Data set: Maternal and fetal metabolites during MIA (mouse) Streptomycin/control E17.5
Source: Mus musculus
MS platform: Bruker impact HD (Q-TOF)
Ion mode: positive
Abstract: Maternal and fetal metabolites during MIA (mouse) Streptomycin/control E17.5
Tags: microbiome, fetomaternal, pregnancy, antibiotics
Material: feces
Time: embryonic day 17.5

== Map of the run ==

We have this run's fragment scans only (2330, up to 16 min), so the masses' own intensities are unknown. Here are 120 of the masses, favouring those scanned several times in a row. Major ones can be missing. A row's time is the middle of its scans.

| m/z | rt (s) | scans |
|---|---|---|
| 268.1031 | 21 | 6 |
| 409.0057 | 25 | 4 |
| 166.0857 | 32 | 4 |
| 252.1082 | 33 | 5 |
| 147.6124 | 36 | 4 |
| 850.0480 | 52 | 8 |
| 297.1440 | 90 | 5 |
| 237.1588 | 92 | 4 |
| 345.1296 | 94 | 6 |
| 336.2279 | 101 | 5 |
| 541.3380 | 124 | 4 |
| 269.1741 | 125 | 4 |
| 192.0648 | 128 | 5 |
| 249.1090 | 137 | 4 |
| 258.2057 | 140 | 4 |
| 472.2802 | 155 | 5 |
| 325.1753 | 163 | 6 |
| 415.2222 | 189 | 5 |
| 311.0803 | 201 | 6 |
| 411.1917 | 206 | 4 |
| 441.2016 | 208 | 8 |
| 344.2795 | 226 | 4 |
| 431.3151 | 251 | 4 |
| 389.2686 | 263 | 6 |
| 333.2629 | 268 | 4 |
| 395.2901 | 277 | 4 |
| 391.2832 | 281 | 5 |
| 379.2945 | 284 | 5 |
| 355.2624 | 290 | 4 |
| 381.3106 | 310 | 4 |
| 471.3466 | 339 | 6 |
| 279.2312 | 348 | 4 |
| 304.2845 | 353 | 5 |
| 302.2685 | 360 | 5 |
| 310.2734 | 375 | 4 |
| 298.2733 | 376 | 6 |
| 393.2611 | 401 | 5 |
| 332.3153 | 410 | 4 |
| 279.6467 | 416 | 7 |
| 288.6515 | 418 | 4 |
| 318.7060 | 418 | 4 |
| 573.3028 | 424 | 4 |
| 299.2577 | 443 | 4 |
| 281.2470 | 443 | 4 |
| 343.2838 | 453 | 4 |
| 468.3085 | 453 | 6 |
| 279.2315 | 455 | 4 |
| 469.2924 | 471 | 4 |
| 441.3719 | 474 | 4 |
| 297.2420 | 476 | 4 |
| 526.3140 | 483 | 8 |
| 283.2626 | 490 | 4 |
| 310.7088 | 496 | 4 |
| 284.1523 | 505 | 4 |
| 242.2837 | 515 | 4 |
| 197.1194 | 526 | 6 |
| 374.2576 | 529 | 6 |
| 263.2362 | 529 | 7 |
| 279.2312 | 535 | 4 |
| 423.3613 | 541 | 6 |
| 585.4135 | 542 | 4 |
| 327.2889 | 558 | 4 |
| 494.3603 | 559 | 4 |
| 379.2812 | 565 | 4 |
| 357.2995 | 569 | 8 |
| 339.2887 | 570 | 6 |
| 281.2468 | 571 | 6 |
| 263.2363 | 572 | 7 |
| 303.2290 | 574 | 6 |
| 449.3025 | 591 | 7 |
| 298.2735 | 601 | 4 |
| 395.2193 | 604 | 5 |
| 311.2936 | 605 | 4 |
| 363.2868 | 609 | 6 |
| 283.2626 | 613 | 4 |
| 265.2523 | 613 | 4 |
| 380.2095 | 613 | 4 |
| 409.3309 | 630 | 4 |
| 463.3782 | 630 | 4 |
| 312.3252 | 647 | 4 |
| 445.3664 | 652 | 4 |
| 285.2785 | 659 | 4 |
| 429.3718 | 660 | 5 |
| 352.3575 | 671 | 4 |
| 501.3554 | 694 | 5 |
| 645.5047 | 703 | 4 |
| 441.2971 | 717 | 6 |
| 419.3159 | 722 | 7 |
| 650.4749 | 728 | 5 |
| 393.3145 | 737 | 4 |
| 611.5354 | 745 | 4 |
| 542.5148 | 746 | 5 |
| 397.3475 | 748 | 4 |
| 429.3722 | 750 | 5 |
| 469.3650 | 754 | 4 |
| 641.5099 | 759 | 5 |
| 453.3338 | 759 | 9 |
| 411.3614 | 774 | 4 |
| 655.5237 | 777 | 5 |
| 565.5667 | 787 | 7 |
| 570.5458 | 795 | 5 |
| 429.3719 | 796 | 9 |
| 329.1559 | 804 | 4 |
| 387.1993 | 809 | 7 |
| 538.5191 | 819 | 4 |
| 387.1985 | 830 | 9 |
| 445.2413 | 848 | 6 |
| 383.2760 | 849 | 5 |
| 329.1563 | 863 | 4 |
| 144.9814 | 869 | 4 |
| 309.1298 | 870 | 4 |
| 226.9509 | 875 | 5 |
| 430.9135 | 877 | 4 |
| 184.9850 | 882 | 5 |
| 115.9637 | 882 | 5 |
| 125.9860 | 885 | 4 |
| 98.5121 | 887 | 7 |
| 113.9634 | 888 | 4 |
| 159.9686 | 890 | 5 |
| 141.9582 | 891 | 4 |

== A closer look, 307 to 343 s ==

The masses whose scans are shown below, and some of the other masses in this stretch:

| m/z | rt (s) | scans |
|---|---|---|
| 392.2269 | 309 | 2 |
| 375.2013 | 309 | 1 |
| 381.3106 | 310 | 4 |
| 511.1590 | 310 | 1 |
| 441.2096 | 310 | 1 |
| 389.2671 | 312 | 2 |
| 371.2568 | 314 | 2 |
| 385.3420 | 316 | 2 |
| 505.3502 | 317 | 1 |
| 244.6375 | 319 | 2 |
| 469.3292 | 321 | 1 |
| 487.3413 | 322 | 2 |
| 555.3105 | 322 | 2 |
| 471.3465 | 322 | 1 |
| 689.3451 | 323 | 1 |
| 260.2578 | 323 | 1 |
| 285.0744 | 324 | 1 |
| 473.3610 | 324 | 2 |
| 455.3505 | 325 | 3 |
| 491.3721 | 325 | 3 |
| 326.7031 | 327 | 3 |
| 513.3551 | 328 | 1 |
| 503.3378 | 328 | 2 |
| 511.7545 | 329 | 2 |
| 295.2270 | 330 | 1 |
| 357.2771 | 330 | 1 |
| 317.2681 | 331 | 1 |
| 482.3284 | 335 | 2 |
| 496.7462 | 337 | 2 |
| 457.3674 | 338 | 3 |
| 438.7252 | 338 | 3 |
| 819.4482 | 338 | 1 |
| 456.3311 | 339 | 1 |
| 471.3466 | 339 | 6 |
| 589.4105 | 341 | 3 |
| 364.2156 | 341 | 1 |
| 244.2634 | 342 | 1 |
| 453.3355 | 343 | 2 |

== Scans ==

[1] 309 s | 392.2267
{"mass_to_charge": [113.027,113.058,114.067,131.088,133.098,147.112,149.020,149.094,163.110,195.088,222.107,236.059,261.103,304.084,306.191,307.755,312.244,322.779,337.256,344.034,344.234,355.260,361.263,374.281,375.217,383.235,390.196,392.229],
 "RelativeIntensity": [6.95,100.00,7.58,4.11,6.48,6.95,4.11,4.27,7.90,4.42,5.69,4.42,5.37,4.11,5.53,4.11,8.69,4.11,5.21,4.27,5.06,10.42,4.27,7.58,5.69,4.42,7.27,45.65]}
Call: Ion formula probably C18H34NO8+. A better scan would help confirm this. Some main peaks are unassigned, so the spectrum may be mixed.

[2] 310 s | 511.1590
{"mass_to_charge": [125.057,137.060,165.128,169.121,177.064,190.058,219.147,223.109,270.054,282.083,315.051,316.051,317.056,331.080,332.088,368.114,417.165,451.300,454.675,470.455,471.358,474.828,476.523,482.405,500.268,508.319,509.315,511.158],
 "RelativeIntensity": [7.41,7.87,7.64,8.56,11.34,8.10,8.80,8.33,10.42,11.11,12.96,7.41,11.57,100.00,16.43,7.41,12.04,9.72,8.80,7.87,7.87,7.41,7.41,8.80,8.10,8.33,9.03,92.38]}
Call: Ion formula probably C27H27O10+.
Peaks: 137.060 C8H9O2+; 165.128 C11H17O+; 315.051 C16H11O7+; 331.080 C17H15O7+; 332.088 C17H16O7+•; 511.158 precursor
Possible structures for C27H26O10 [M+H]+ (probability): COc1cc(CC(CO)Oc2c(OC)cc(-c3cc(=O)c4c(O)cc(O)cc4o3)cc2OC)ccc1O, p=0.14; COc1cc(-c2cc(=O)c3c(O)cc(O)cc3o2)cc(OC)c1OC(C(C)O)C(O)c1ccc(O)cc1, p=0.09; something else, p=0.77

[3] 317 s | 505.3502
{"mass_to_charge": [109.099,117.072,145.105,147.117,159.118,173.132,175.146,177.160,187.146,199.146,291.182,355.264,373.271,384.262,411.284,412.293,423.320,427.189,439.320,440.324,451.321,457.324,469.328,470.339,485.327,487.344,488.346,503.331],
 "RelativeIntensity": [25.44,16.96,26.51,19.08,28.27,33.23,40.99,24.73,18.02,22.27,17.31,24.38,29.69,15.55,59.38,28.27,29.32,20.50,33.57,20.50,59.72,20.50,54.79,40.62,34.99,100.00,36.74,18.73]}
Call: Ion formula probably C30H49O6+.

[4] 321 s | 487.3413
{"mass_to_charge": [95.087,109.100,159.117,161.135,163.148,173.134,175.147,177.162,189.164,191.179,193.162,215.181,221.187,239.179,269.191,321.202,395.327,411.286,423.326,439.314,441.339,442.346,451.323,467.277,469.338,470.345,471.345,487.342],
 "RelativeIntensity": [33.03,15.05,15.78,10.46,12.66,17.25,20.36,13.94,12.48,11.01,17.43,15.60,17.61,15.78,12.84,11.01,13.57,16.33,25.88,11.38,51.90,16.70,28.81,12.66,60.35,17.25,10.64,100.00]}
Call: Composition C30H47O5+; not identified further.

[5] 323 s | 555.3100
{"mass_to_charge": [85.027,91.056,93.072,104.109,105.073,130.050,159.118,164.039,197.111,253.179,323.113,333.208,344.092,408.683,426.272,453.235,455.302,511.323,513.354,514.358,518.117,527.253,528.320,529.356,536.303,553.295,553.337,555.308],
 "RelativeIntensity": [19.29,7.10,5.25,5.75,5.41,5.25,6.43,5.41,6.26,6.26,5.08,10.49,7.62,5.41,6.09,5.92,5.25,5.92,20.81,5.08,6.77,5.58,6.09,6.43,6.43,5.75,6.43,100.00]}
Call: Small ions: 130.050 C5H8NO3+. No formula scored well. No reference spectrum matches.

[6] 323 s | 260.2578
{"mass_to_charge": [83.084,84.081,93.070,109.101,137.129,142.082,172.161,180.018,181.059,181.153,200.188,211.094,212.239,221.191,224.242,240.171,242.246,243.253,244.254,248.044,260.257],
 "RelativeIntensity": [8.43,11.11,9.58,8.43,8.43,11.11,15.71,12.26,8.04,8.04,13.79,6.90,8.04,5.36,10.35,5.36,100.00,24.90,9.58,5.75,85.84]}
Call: C15H34NO2+; most likely C15H33NO2 as [M+H]+. No structure assigned.
Peaks: 84.081 C5H10N+; 93.070 C7H9+; 109.101 C8H13+; 242.246 C15H32NO+; 260.257 precursor

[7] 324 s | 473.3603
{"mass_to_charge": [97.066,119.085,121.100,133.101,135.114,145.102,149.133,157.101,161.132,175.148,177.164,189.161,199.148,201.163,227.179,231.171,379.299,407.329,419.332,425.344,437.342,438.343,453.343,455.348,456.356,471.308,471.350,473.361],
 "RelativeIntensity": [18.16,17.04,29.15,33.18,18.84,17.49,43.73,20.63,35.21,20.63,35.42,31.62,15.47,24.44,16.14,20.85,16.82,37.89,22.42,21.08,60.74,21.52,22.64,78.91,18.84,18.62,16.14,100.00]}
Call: Composition C30H49O4+; not identified further.

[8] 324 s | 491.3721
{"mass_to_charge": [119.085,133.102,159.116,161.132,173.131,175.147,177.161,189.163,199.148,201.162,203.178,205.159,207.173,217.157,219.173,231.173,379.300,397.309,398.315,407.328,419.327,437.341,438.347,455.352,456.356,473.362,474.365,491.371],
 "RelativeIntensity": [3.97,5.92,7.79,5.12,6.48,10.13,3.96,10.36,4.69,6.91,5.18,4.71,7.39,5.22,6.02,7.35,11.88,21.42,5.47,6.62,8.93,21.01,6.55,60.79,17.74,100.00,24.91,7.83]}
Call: Composition C30H51O5+; not identified further.
Peaks: 133.102 C10H13+; 159.116 C12H15+; 161.132 C12H17+; 173.131 C13H17+; 175.147 C13H19+; 189.163 C14H21+; 199.148 C15H19+; 207.173 C14H23O+; 217.157 C15H21O+; 219.173 C15H23O+; 231.173 C16H23O+; 379.300 C27H39O+; 397.309 C27H41O2+; 407.328 C29H43O+; 437.341 C30H45O2+; 455.352 C30H47O3+; 473.362 C30H49O4+; 491.371 precursor

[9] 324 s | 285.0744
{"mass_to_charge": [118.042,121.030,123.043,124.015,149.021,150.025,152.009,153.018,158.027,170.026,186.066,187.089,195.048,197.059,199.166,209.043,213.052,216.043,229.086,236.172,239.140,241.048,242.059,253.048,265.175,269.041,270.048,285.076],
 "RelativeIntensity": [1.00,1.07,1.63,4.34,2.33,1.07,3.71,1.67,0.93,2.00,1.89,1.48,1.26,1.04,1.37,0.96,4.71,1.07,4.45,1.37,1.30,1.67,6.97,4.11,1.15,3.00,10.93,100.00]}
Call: [M+H]+ of C16H12O5; best candidate, uncertain: biochanin A, COc1ccc(-c2coc3cc(O)cc(O)c3c2=O)cc1.

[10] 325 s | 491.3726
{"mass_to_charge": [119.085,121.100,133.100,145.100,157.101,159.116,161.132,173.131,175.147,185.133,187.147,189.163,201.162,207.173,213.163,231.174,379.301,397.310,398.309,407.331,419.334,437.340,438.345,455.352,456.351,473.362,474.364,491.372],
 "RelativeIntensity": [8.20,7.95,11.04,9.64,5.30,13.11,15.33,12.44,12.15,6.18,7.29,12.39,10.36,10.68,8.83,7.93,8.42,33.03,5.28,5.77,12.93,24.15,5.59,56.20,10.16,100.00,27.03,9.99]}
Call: C30H51O5+; most likely C30H50O5 as [M+H]+. No structure assigned.
Peaks: 119.085 C9H11+; 121.100 C9H13+; 133.100 C10H13+; 145.100 C11H13+; 157.101 C12H13+; 159.116 C12H15+; 161.132 C12H17+; 173.131 C13H17+; 175.147 C13H19+; 185.133 C14H17+; 189.163 C14H21+; 207.173 C14H23O+; 213.163 C16H21+; 231.174 C16H23O+; 397.310 C27H41O2+; 407.331 C29H43O+; 437.340 C30H45O2+; 455.352 C30H47O3+; 473.362 C30H49O4+; 491.372 precursor

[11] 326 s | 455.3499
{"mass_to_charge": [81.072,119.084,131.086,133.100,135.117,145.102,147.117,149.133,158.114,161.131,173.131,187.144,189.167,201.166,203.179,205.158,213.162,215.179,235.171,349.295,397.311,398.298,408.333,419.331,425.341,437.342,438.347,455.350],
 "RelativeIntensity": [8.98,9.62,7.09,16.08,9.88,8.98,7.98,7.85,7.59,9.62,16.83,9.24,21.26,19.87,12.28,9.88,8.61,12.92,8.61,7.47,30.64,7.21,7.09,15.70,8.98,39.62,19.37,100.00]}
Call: Elutes with scan 10, and the two masses fit one molecule, C30H50O5, as [M+H]+ there and [M+H-2H2O]+ here. That would make the ion C30H47O3+.

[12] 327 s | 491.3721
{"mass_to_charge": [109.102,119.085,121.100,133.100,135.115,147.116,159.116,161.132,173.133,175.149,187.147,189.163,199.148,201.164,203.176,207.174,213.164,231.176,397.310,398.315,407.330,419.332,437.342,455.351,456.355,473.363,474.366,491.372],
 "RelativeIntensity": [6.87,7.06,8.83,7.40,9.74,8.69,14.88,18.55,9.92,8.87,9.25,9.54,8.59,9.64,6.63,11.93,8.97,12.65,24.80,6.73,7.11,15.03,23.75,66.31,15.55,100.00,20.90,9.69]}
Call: C30H51O5+; most likely C30H50O5 as [M+H]+. No structure assigned.
Peaks: 109.102 C8H13+; 119.085 C9H11+; 147.116 C11H15+; 159.116 C12H15+; 161.132 C12H17+; 173.133 C13H17+; 189.163 C14H21+; 199.148 C15H19+; 201.164 C15H21+; 207.174 C14H23O+; 213.164 C16H21+; 397.310 C27H41O2+; 407.330 C29H43O+; 437.342 C30H45O2+; 455.351 C30H47O3+; 473.363 C30H49O4+; 491.372 precursor

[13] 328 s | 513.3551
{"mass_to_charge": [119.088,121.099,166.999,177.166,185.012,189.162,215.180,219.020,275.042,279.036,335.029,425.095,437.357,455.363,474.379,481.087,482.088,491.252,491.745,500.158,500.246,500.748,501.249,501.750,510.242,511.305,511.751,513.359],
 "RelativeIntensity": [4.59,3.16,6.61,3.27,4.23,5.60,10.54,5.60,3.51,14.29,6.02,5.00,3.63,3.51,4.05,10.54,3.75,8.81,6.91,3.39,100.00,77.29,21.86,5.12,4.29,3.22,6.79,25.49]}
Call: Appears at about the same time as scan 10, and together they fit one molecule, C30H50O5, as [M+H]+ there and [M+Na]+ here. So this ion is probably C30H50NaO5+.

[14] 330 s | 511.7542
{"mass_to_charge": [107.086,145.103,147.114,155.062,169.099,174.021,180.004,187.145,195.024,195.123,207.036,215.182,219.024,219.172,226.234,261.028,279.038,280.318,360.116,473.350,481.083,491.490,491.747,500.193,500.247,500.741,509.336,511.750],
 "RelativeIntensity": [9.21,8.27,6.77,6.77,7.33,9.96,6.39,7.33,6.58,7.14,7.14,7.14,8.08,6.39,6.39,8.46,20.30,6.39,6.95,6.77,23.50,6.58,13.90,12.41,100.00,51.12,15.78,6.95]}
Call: Precursor loses HF to 491.747. Small ions: 107.086 C8H11+. No formula scored well. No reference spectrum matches.

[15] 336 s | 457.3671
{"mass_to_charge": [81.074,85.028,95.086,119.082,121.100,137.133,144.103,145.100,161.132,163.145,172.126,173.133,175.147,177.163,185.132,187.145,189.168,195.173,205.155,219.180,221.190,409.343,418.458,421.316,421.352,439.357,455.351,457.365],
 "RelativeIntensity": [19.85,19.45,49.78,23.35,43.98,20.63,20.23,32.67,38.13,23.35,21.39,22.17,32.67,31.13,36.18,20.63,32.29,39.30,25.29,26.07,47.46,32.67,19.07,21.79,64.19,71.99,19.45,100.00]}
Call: Composition C30H49O3+; not identified further.

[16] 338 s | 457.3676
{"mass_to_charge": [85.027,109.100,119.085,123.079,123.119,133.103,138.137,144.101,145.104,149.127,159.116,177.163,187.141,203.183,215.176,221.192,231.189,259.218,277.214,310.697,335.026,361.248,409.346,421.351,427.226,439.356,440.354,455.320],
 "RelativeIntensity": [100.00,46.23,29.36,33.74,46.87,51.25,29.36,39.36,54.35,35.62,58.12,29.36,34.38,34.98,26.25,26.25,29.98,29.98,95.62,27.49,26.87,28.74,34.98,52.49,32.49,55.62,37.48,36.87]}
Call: Composition C30H49O3+; not identified further.

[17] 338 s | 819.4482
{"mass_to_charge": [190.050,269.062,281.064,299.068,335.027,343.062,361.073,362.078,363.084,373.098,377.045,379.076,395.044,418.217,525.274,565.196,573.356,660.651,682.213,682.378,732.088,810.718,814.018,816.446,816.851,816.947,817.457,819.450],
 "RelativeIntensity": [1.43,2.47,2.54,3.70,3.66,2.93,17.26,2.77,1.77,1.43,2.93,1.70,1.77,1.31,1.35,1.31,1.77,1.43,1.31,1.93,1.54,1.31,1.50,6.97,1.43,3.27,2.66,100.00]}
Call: C42H68NaO14+; most likely C42H68O14 as [M+Na]+. No structure assigned.
Peaks: 269.062 C10H14NaO7+; 281.064 C13H13O7+; 343.062 C12H16NaO10+; 361.073 C12H18NaO11+; 819.450 precursor
Possible structures for C42H68O14 [M+Na]+ (probability): Soyasaponin III, CC1(C)CC(O)C2(C)CCC3(C)C(=CCC4C5(C)CCC(OC6OC(C(=O)O)C(O)C(O)C6OC6OC(CO)C(O)C(O)C6O)C(C)(CO)C5CCC43C)C2C1, p=0.38; CC1(C)CC2C3=CCC4C5(C)CCC(OC6OC(C(=O)O)C(O)C(O)C6OC6OC(CO)C(O)C(O)C6O)C(C)(CO)C5CCC4(C)C3(C)CCC2(C)CC1O, p=0.04; something else, p=0.58

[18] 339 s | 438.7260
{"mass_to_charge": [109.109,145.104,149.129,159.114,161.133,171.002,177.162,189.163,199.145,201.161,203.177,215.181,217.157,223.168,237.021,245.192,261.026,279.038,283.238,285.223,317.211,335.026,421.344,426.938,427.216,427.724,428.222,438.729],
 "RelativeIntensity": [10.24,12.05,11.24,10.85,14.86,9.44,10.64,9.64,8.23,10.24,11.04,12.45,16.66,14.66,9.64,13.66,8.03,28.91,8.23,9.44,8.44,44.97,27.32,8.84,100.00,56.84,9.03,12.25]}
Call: Small ions: 161.133 C12H17+. No formula scored well. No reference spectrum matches.

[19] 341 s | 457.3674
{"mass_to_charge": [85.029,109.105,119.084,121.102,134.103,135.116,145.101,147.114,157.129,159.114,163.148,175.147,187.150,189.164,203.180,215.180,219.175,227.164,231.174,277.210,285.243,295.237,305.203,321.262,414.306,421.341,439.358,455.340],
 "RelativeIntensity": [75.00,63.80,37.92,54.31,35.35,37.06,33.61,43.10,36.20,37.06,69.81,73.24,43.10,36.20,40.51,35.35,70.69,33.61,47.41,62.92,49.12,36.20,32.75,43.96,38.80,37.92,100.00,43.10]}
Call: Composition C30H49O3+; not identified further.

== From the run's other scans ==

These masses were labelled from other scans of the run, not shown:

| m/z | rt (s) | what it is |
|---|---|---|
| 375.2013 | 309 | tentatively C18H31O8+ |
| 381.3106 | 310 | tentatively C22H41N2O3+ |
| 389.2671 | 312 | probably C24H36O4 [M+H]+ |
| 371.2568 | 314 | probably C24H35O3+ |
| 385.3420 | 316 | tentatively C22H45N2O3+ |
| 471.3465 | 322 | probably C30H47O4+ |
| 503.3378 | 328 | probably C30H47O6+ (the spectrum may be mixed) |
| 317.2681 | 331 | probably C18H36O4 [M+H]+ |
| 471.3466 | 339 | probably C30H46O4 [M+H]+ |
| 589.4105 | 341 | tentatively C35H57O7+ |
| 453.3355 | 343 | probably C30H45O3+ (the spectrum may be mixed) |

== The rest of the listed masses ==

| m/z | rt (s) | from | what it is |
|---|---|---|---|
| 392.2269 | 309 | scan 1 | tentatively C18H34NO8+ (the spectrum may be mixed) |
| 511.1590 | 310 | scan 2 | tentatively C27H27O10+ |
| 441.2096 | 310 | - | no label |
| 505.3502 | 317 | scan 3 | tentatively C30H49O6+ |
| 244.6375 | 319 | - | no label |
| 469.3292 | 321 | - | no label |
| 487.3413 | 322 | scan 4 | probably C30H47O5+ |
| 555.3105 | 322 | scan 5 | no label |
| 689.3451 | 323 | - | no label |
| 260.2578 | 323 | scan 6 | probably C15H33NO2 [M+H]+ |
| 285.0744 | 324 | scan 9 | tentatively biochanin A, C16H12O5 [M+H]+ |
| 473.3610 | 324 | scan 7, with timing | probably [M+H-H2O]+ of the molecule that gives 491.3721 (C30H50O5) |
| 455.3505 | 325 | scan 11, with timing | probably [M+H-2H2O]+ of the molecule that gives 491.3721 (C30H50O5) |
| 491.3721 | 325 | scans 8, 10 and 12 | probably C30H50O5 [M+H]+ |
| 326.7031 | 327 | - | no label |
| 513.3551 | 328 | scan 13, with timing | probably [M+Na]+ of the molecule that gives 491.3721 (C30H50O5) |
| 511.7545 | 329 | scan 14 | no label |
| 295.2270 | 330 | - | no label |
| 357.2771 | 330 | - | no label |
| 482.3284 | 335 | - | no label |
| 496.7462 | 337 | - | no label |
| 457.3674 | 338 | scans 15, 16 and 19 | probably C30H49O3+ |
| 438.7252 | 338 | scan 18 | no label |
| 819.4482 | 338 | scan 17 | probably C42H68O14 [M+Na]+ |
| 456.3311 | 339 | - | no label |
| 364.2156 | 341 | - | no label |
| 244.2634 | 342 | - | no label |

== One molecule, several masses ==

- At 325 s, 4 masses probably come from one molecule, C30H50O5: 491.3721 [M+H]+, 513.3551 [M+Na]+, 473.3610 [M+H-H2O]+ and 455.3505 [M+H-2H2O]+.